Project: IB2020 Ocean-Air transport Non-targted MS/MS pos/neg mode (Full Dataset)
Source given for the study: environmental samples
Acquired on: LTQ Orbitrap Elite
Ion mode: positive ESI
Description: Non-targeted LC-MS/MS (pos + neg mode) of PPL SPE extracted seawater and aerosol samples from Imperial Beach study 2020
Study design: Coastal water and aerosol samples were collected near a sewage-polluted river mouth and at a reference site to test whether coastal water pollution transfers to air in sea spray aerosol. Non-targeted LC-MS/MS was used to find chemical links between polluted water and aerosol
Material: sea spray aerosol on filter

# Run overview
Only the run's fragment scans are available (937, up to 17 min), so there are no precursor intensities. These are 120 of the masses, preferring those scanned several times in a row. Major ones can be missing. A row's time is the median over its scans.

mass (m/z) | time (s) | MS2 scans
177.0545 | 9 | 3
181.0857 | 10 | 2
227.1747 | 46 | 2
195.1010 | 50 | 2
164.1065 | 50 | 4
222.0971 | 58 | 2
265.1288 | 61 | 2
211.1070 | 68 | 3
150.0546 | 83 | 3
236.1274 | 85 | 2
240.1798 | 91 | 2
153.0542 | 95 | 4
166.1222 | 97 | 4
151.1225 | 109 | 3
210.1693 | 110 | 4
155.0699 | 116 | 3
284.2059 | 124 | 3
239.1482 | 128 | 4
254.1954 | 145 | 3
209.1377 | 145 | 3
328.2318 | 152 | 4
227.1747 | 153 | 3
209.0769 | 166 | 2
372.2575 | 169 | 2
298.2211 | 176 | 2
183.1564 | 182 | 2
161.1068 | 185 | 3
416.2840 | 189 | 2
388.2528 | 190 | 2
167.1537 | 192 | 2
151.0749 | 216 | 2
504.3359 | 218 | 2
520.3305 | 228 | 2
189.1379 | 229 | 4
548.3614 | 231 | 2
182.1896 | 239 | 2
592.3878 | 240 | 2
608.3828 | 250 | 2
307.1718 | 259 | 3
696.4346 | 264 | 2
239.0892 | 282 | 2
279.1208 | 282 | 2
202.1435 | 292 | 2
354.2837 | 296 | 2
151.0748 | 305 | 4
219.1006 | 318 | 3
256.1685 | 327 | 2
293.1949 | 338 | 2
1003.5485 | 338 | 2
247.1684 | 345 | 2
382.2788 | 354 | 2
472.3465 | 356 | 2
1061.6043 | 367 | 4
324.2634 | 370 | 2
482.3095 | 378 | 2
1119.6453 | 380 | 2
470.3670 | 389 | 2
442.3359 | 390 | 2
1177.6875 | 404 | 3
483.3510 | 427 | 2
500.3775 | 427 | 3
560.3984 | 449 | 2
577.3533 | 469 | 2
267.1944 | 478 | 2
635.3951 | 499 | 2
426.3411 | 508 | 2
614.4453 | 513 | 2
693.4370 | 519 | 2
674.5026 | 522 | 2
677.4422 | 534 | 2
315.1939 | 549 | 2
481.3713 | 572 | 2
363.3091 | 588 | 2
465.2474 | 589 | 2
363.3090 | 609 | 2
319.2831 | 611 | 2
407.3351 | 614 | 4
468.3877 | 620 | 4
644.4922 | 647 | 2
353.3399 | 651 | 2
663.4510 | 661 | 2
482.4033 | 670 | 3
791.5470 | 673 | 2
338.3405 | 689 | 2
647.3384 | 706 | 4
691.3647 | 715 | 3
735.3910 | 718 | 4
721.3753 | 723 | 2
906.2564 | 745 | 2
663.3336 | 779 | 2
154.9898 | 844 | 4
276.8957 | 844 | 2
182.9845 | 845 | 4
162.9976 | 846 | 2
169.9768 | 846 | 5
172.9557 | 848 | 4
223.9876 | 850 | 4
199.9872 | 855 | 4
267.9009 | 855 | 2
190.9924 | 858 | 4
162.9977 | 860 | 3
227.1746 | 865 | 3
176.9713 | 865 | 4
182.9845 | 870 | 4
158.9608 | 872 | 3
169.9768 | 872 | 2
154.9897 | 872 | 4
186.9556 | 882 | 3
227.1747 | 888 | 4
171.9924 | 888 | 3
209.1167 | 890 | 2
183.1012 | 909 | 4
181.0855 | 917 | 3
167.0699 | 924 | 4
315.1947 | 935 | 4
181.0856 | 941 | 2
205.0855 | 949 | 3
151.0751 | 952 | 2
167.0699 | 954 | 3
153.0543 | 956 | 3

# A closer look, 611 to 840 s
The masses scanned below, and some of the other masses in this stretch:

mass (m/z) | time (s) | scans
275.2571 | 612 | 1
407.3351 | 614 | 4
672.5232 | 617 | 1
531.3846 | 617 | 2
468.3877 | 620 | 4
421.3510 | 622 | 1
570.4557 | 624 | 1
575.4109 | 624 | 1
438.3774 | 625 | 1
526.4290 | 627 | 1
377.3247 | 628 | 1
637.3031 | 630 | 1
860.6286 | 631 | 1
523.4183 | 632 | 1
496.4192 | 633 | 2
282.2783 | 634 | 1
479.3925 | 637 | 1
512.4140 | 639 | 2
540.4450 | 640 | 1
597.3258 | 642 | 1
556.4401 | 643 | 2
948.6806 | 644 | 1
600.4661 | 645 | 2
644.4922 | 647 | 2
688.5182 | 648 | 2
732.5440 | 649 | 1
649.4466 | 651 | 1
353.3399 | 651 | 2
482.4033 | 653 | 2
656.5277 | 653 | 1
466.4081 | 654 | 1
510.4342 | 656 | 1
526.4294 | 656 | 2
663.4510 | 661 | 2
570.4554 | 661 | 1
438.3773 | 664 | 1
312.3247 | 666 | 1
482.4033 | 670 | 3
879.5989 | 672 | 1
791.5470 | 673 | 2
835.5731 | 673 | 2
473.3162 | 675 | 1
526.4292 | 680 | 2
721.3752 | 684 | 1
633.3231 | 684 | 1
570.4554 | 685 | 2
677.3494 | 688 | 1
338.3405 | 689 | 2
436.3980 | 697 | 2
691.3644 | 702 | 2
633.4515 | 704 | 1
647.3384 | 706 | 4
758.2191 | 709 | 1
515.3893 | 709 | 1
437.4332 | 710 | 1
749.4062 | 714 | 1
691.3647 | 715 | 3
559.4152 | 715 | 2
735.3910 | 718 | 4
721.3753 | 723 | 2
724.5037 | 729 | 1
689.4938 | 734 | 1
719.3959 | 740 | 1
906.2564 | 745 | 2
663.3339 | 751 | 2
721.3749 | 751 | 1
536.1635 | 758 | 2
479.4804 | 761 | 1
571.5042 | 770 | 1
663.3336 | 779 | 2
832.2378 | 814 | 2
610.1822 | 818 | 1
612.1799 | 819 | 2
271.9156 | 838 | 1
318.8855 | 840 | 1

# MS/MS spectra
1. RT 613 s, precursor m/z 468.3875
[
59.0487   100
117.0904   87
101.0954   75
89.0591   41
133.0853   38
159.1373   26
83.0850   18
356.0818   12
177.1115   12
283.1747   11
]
Ion C24H54NO7+, likely [M+NH4]+ of C24H50O7; structure open. (p = 0.87). Class: Organooxygen compounds.
Peaks: 59.0487 = C3H7O+; 83.0850 = C6H11+; 101.0954 = C6H13O+; 117.0904 = C6H13O2+; 159.1373 = C9H19O2+; 283.1747 = C12H27O7+ loss of C12H27N

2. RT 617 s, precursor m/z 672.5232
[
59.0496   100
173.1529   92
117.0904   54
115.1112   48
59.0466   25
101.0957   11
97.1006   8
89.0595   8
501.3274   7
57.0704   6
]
Ion C34H74NO11+, likely [M+NH4]+ of C34H70O11; structure open. (p = 0.83). Class: Organooxygen compounds.
Peaks: 57.0704 = C4H9+; 59.0496 = C3H7O+; 89.0595 = C4H9O2+; 97.1006 = C7H13+; 101.0957 = C6H13O+; 115.1112 = C7H15O+; 117.0904 = C6H13O2+; 173.1529 = C10H21O2+
Possible structures for C34H70O11 [M+NH4]+ (probability): CCCCOC(C)COC(C)COC(C)COC(C)COC(C)COC(C)COC(C)COC(C)COC(C)COC(C)CO 0.23; CCCCOCC(C)OCC(C)OCC(C)OCC(C)OCC(C)OCC(C)OCC(C)OCC(C)OCC(C)OCC(C)O (in silico) 0.15; something else 0.62

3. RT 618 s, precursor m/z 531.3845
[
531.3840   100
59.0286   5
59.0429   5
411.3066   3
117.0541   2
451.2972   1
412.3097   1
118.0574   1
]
Best ion formula, uncertain: C27H56NaO8+. Another ion of the same compound would help confirm this.

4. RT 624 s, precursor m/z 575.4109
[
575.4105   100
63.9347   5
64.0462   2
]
Composition C29H60NaO9+; not identified further. Another ion of the same compound would help confirm this.

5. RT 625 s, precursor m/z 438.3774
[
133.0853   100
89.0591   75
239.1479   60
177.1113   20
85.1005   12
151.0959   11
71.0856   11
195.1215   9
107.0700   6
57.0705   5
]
Ion C23H52NO6+, likely [M+NH4]+ of C23H48O6; structure open. (p = 0.94). Class: Organooxygen compounds.
Peaks: 57.0705 = C4H9+; 71.0856 = C5H11+; 85.1005 = C6H13+; 107.0700 = C4H11O3+; 151.0959 = C6H15O4+; 195.1215 = C8H19O5+; 239.1479 = C10H23O6+ loss of C13H29N
Possible structures for C23H48O6 [M+NH4]+ (probability): 2-[2-[2-[2-(2-tridecoxyethoxy)ethoxy]ethoxy]ethoxy]ethanol, CCCCCCCCCCCCCOCCOCCOCCOCCOCCO 0.22; CCCCCCCCCCCC(C)OCCOCCOCCOCCOCCO (in silico) 0.05; something else 0.73

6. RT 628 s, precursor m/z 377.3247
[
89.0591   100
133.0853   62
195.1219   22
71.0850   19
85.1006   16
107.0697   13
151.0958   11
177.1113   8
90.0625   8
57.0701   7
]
[M+H]+ of C21H44O5; a weak lead is 2-[2-[2-(2-tridecoxyethoxy)ethoxy]ethoxy]ethanol, CCCCCCCCCCCCCOCCOCCOCCOCCO or something close to it. (p = 0.57).
Peaks: 57.0701 = C4H9+; 71.0850 = C5H11+; 85.1006 = C6H13+; 107.0697 = C4H11O3+; 151.0958 = C6H15O4+; 195.1219 = C8H19O5+ loss of C13H26

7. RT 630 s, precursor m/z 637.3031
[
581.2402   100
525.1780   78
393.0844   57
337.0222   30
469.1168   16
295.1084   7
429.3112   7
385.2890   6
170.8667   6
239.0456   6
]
Tentatively CC(C)(C)c1ccc(OP2(=O)OCC3(CO2)COP(=O)(Oc2ccc(C(C)(C)C)cc2C(C)(C)C)OC3)c(C(C)(C)C)c1 (C33H50O8P2, [M+H]+). A better scan would help confirm this. (p = 0.60).
Peaks: 239.0456 = C11H12O4P+; 295.1084 = C15H20O4P+; 337.0222 = C11H15O8P2+; 393.0844 = C15H23O8P2+; 429.3112 = C24H46O4P+; 525.1780 = C25H35O8P2+ loss of C8H16; 581.2402 = C29H43O8P2+ loss of C4H8
Possible structures for C33H50O8P2 [M+H]+ (probability): CC(C)(C)c1ccc(OP2(=O)OCC3(CO2)COP(=O)(Oc2ccc(C(C)(C)C)cc2C(C)(C)C)OC3)c(C(C)(C)C)c1 0.60; something else 0.40

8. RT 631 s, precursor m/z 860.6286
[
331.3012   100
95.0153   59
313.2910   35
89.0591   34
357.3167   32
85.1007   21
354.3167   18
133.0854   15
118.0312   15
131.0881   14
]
Best ion formula, uncertain: C43H90NO15+. This spectrum alone may not be enough to confirm it.

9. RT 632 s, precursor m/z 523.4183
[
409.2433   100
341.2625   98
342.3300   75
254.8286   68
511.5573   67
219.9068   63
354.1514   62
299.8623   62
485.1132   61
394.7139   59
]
Best ion formula, uncertain: C28H59O8+. A better scan would help confirm this.

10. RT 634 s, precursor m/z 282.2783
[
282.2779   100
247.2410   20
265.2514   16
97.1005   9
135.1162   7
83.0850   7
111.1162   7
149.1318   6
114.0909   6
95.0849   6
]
Tentatively the lipid FA 18:1 amide (C18H35NO, [M+H]+). (p = 0.53).
Peaks: 83.0850 = C6H11+ loss of C12H25NO; 95.0849 = C7H11+ loss of C11H25NO; 97.1005 = C7H13+ loss of C11H23NO; 111.1162 = C8H15+ loss of C10H21NO; 114.0909 = C6H12NO+ loss of C12H24; 135.1162 = C10H15+; 149.1318 = C11H17+; 247.2410 = C18H31+ loss of H2O + NH3; 265.2514 = C18H33O+ loss of NH3; 282.2779 = C18H36NO+ (precursor)

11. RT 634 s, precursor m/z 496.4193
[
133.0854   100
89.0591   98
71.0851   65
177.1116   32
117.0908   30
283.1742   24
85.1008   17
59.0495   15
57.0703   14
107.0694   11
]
[M+NH4]+ of C26H54O7; a weak lead is 3,6,9,12,15,18-Hexaoxadotriacontan-1-ol, CCCCCCCCCCCCCCOCCOCCOCCOCCOCCOCCO or something close to it. (p = 0.51). Class: Organooxygen compounds.
Peaks: 57.0703 = C4H9+; 59.0495 = C3H7O+; 71.0851 = C5H11+; 85.1008 = C6H13+; 107.0694 = C4H11O3+; 117.0908 = C6H13O2+; 283.1742 = C12H27O7+
Possible structures for C26H54O7 [M+NH4]+ (probability): 3,6,9,12,15,18-Hexaoxadotriacontan-1-ol, CCCCCCCCCCCCCCOCCOCCOCCOCCOCCOCCO 0.34; CCCCCCCCCCCCCOCC(C)OCCOCCOCCOCCOCCO (in silico) 0.03; CCCCCCCCCCCCC(C)OCCOCCOCCOCCOCCOCCO (in silico) 0.03; something else 0.60

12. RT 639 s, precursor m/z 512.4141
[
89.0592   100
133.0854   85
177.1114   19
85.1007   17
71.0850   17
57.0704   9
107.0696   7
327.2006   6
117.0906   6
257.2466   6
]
[M+NH4]+ of C26H54O8; a weak lead is Dodecylheptaglycol, CCCCCCCCCCCCOCCOCCOCCOCCOCCOCCOCCO or something close to it. (p = 0.68). Class: Organooxygen compounds.
Peaks: 57.0704 = C4H9+; 71.0850 = C5H11+; 85.1007 = C6H13+; 89.0592 = C4H9O2+; 107.0696 = C4H11O3+; 117.0906 = C6H13O2+; 133.0854 = C6H13O3+; 177.1114 = C8H17O4+; 257.2466 = C16H33O2+; 327.2006 = C14H31O8+ loss of C12H27N

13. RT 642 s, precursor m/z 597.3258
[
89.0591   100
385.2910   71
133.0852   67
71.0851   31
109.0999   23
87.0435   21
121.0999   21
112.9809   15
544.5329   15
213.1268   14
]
[M+Na]+ of C26H54O11S; a weak lead is CCCCCCCCCCCCOCCOCCOCCOCCOCCOCCOCCOS(=O)(=O)O or something close to it. Another ion of the same compound would help confirm this. (p = 0.51).
Peaks: 71.0851 = C5H11+; 87.0435 = C4H7O2+; 89.0591 = C4H9O2+; 109.0999 = C8H13+; 121.0999 = C9H13+; 133.0852 = C6H13O3+; 385.2910 = C20H42NaO5+

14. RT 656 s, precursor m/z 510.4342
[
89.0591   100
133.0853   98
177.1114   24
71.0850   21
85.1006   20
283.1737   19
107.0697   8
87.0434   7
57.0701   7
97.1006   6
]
[M+NH4]+ of C27H56O7; a weak lead is CCCCCCCCCCCCCCCOCCOCCOCCOCCOCCOCCO or something close to it. (p = 0.63).
Peaks: 57.0701 = C4H9+; 71.0850 = C5H11+; 85.1006 = C6H13+; 87.0434 = C4H7O2+; 97.1006 = C7H13+; 107.0697 = C4H11O3+; 283.1737 = C12H27O7+

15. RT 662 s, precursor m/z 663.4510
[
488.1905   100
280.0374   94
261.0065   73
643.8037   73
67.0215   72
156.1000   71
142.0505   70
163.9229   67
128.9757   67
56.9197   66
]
Composition C42H64O4P+; not identified further. A better scan would help confirm this.

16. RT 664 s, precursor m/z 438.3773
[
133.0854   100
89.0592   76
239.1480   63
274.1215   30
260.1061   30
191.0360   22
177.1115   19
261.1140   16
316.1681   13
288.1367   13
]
Best ion formula, uncertain: C23H52NO6+. (p = 0.58).
Peaks: 239.1480 = C10H23O6+ loss of C13H29N

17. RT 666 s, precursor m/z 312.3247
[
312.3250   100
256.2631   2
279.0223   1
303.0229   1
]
Ion C20H42NO+, likely [M+H]+ of C20H41NO; structure open. (p = 0.73).
Peaks: 256.2631 = C16H34NO+ loss of C4H8; 312.3250 = C20H42NO+ (precursor)

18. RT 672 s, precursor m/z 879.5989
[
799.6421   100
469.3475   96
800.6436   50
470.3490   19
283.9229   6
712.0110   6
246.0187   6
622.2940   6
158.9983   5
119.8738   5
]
Best ion formula, uncertain: C44H88NaO15+. Another ion of the same compound would help confirm this. Much of the strong signal is not assigned to this ion.

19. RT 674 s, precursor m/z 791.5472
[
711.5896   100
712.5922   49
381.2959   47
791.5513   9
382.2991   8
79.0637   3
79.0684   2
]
Best ion formula, uncertain: C40H80NaO13+. Another ion of the same compound would help confirm this. Much of the strong signal is not assigned to this ion.

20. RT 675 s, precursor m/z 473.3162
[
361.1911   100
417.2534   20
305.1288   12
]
Best ion formula, uncertain: C29H46O3P+. (p = 0.72). Class: Benzene and substituted derivatives.
Peaks: 305.1288 = C17H22O3P+ loss of C12H24; 361.1911 = C21H30O3P+ loss of C8H16; 417.2534 = C25H38O3P+ loss of C4H8

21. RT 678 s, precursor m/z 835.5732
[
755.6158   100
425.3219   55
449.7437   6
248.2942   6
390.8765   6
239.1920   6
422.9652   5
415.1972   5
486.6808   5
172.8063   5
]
Best ion formula, uncertain: C42H84NaO14+. Another ion of the same compound would help confirm this. Much of the strong signal is not assigned to this ion.

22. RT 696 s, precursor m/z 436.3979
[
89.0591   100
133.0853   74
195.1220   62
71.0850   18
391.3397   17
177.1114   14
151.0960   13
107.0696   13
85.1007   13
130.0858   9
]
[M+NH4]+ of C24H50O5; a weak lead is 2-[2-[2-(2-hexadecoxyethoxy)ethoxy]ethoxy]ethanol, CCCCCCCCCCCCCCCCOCCOCCOCCOCCO or something close to it. (p = 0.58). Class: Organooxygen compounds.
Peaks: 71.0850 = C5H11+; 85.1007 = C6H13+; 107.0696 = C4H11O3+; 151.0960 = C6H15O4+; 195.1220 = C8H19O5+; 391.3397 = C22H47O5+ loss of C2H7N

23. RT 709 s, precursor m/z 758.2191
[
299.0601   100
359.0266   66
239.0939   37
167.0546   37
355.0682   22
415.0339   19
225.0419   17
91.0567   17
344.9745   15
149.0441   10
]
Likely siloxane background ion. (p = 0.95)

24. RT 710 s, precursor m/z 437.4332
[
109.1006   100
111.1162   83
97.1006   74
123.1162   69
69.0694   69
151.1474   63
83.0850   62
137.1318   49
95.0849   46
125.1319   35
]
Ion C29H57O2+, likely [M+H]+ of C29H56O2; structure open. (p = 0.84).
Peaks: 69.0694 = C5H9+; 83.0850 = C6H11+; 95.0849 = C7H11+; 97.1006 = C7H13+; 109.1006 = C8H13+; 111.1162 = C8H15+; 123.1162 = C9H15+; 125.1319 = C9H17+; 137.1318 = C10H17+; 151.1474 = C11H19+

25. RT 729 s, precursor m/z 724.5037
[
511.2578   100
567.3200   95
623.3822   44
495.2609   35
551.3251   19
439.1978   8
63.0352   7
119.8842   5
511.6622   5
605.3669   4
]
Candidate ion formulas, none certain: C44H71NO5P+, score 0.18.

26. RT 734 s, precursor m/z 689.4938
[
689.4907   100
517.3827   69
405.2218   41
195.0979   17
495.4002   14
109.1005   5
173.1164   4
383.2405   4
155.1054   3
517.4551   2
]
Best ion formula, uncertain: C39H70NaO8+.
Peaks: 109.1005 = C8H13+; 155.1054 = C9H15O2+; 173.1164 = C9H17O3+; 195.0979 = C9H16NaO3+; 383.2405 = C21H35O6+; 405.2218 = C21H34NaO6+; 495.4002 = C28H56NaO5+ loss of C11H14O3; 517.3827 = C30H54NaO5+ loss of C9H16O3; 689.4907 = C39H70NaO8+ (precursor)

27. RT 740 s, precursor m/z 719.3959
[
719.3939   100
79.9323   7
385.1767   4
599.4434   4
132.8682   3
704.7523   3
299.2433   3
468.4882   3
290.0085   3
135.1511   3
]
Best ion formula, uncertain: C37H60NaO12+. A better scan would help confirm this.

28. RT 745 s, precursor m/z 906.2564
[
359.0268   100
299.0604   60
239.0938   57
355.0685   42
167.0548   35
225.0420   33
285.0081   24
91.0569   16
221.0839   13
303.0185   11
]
Likely siloxane background ion. (p = 0.95)

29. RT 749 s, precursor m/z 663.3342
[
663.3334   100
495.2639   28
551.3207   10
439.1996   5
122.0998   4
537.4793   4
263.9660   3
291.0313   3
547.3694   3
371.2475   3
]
Best ion formula, uncertain: C31H47N6O10+. This spectrum alone may not be enough to confirm it. (p = 0.55).
Peaks: 291.0313 = C6H7N6O8+; 371.2475 = C14H35N4O7+; 439.1996 = C28H27N2O3+; 495.2639 = C20H39N4O10+ loss of C11H8N2; 663.3334 = C31H47N6O10+ (precursor)
Possible structures for C31H46N6O10 [M+H]+ (probability): CC(NC(=O)C1CCCN1C(=O)C(NC(=O)C(Cc1ccccc1)NC(=O)C(N)CCC(=O)O)C(C)O)C(=O)NC(C(=O)O)C(C)C (in silico) 0.10; something else 0.90

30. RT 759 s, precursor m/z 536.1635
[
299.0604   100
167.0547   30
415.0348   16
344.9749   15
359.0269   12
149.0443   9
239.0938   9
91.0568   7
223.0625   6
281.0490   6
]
Likely siloxane background ion. (p = 0.95)

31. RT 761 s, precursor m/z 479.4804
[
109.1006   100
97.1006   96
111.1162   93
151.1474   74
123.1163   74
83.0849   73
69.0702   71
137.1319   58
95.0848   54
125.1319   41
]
Tentatively the lipid FA 32:1 (C32H62O2, [M+H]+). (p = 0.66).
Peaks: 69.0702 = C5H9+; 83.0849 = C6H11+; 95.0848 = C7H11+; 97.1006 = C7H13+; 109.1006 = C8H13+; 111.1162 = C8H15+; 123.1163 = C9H15+; 125.1319 = C9H17+; 137.1319 = C10H17+; 151.1474 = C11H19+

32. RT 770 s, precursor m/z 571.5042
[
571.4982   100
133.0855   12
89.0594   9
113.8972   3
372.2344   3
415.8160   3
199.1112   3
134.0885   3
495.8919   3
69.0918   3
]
Small ions: 133.0855 C6H13O3+, 89.0594 C4H9O2+. Commonly read as 133.0855 (polyethylene glycol unit), 89.0594 (polyethylene glycol unit), though other structures fit.

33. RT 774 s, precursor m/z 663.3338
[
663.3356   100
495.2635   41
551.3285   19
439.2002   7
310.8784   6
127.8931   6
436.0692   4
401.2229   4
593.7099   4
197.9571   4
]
Best ion formula, uncertain: C31H47N6O10+. This spectrum alone may not be enough to confirm it. (p = 0.60).
Peaks: 401.2229 = C14H33N4O9+; 495.2635 = C20H39N4O10+ loss of C11H8N2; 663.3356 = C31H47N6O10+ (precursor)
Possible structures for C31H46N6O10 [M+H]+ (probability): CC(NC(=O)C1CCCN1C(=O)C(NC(=O)C(Cc1ccccc1)NC(=O)C(N)CCC(=O)O)C(C)O)C(=O)NC(C(=O)O)C(C)C (in silico) 0.10; something else 0.90

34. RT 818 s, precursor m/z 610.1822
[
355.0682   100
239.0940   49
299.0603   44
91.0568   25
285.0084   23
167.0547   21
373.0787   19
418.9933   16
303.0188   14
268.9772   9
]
Likely siloxane background ion. (p = 0.95)

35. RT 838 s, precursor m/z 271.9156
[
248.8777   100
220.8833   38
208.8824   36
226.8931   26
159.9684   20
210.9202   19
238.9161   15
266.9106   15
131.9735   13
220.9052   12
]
Likely inorganic or metal-containing ion. (p = 0.80)

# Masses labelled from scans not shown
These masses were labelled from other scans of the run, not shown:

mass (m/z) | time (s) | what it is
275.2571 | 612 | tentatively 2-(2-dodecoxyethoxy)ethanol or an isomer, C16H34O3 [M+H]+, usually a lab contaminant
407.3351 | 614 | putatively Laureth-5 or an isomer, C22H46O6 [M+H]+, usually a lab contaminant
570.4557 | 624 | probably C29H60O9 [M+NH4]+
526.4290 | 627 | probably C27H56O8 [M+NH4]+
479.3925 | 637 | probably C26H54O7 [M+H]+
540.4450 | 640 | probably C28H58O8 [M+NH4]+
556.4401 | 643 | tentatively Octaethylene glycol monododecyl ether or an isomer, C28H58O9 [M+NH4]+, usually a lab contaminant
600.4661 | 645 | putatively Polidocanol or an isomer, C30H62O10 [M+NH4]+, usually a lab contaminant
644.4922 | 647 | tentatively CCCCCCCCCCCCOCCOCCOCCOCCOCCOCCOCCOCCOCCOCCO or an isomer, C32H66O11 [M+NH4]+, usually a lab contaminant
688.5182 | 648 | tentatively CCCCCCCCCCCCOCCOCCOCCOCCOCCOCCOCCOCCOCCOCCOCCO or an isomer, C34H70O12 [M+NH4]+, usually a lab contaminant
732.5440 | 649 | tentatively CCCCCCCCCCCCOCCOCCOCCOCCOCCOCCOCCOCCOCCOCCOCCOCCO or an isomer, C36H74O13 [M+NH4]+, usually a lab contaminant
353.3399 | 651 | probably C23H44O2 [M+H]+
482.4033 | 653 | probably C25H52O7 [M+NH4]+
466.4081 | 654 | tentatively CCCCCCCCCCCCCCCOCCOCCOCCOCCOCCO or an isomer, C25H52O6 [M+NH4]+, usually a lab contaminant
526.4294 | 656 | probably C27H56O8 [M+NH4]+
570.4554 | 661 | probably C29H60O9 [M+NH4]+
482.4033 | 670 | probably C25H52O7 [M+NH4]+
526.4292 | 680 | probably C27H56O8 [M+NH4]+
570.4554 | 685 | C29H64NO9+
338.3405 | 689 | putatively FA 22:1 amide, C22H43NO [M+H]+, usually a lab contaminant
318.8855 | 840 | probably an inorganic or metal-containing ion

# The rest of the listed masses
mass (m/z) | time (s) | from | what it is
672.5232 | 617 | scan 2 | probably C34H70O11 [M+NH4]+
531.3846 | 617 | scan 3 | tentatively C27H56NaO8+
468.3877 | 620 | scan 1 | probably C24H50O7 [M+NH4]+, in a PEG-type series, so probably a contaminant
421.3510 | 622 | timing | probably [M+H]+ of the molecule that gives 438.3774 (C23H48O6)
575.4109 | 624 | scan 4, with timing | probably [M+Na]+ of the molecule that gives 570.4557 (C29H60O9)
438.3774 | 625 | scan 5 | probably C23H48O6 [M+NH4]+
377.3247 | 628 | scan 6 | tentatively 2-[2-[2-(2-tridecoxyethoxy)ethoxy]ethoxy]ethanol or an isomer, C21H44O5 [M+H]+, usually a lab contaminant
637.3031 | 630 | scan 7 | tentatively CC(C)(C)c1ccc(OP2(=O)OCC3(CO2)COP(=O)(Oc2ccc(C(C)(C)C)cc2C(C)(C)C)OC3)c(C(C)(C)C)c1, C33H50O8P2 [M+H]+, usually a lab contaminant
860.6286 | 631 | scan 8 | tentatively C43H90NO15+
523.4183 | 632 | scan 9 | tentatively C28H59O8+
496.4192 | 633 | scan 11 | tentatively 3,6,9,12,15,18-Hexaoxadotriacontan-1-ol or an isomer, C26H54O7 [M+NH4]+, usually a lab contaminant
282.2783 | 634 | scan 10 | tentatively FA 18:1 amide, C18H35NO [M+H]+, usually a lab contaminant
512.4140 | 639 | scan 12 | tentatively Dodecylheptaglycol or an isomer, C26H54O8 [M+NH4]+, usually a lab contaminant
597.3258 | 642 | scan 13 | tentatively CCCCCCCCCCCCOCCOCCOCCOCCOCCOCCOCCOS(=O)(=O)O or an isomer, C26H54O11S [M+Na]+, usually a lab contaminant
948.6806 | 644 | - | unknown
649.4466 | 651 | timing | probably [M+Na]+ of the molecule that gives 644.4922 (tentatively CCCCCCCCCCCCOCCOCCOCCOCCOCCOCCOCCOCCOCCOCCO or an isomer), usually a lab contaminant
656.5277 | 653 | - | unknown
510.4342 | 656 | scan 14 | tentatively CCCCCCCCCCCCCCCOCCOCCOCCOCCOCCOCCO or an isomer, C27H56O7 [M+NH4]+, usually a lab contaminant
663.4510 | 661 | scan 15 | probably C42H64O4P+
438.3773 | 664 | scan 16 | tentatively C23H52NO6+
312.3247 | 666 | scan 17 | probably C20H41NO [M+H]+
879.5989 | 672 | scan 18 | tentatively C44H88NaO15+ (the spectrum may be mixed)
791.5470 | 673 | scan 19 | tentatively C40H80NaO13+ (the spectrum may be mixed)
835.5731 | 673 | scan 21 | tentatively C42H84NaO14+ (the spectrum may be mixed)
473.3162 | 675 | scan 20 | tentatively C29H46O3P+
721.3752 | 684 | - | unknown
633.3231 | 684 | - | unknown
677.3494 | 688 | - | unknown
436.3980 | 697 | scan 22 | tentatively 2-[2-[2-(2-hexadecoxyethoxy)ethoxy]ethoxy]ethanol or an isomer, C24H50O5 [M+NH4]+, usually a lab contaminant
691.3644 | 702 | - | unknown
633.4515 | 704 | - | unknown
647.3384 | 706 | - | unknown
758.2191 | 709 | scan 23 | probably a siloxane background ion
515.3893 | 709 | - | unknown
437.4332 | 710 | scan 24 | probably C29H56O2 [M+H]+
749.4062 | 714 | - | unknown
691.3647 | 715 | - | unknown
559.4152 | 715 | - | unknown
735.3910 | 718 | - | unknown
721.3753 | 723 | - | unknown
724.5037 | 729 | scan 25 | unknown
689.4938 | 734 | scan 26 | tentatively C39H70NaO8+
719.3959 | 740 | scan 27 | tentatively C37H60NaO12+
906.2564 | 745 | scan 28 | probably a siloxane background ion
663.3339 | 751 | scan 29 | tentatively C31H47N6O10+
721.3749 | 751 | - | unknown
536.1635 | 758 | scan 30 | probably a siloxane background ion
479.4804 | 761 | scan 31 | tentatively FA 32:1, C32H62O2 [M+H]+
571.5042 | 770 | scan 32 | unknown
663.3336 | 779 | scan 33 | tentatively C31H47N6O10+
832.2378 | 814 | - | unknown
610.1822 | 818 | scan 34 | probably a siloxane background ion
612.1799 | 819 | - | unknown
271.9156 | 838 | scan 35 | probably an inorganic or metal-containing ion

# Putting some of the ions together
- At 624 s, 2 masses probably come from one molecule, C29H60O9: 570.4557 [M+NH4]+ and 575.4109 [M+Na]+.
- At 625 s, 2 masses probably come from one molecule, C23H48O6: 438.3774 [M+NH4]+ and 421.3510 [M+H]+.
- At 647 s, 2 masses probably come from one molecule, tentatively CCCCCCCCCCCCOCCOCCOCCOCCOCCOCCOCCOCCOCCOCCO or an isomer (C32H66O11), usually a lab contaminant: 644.4922 [M+NH4]+ and 649.4466 [M+Na]+.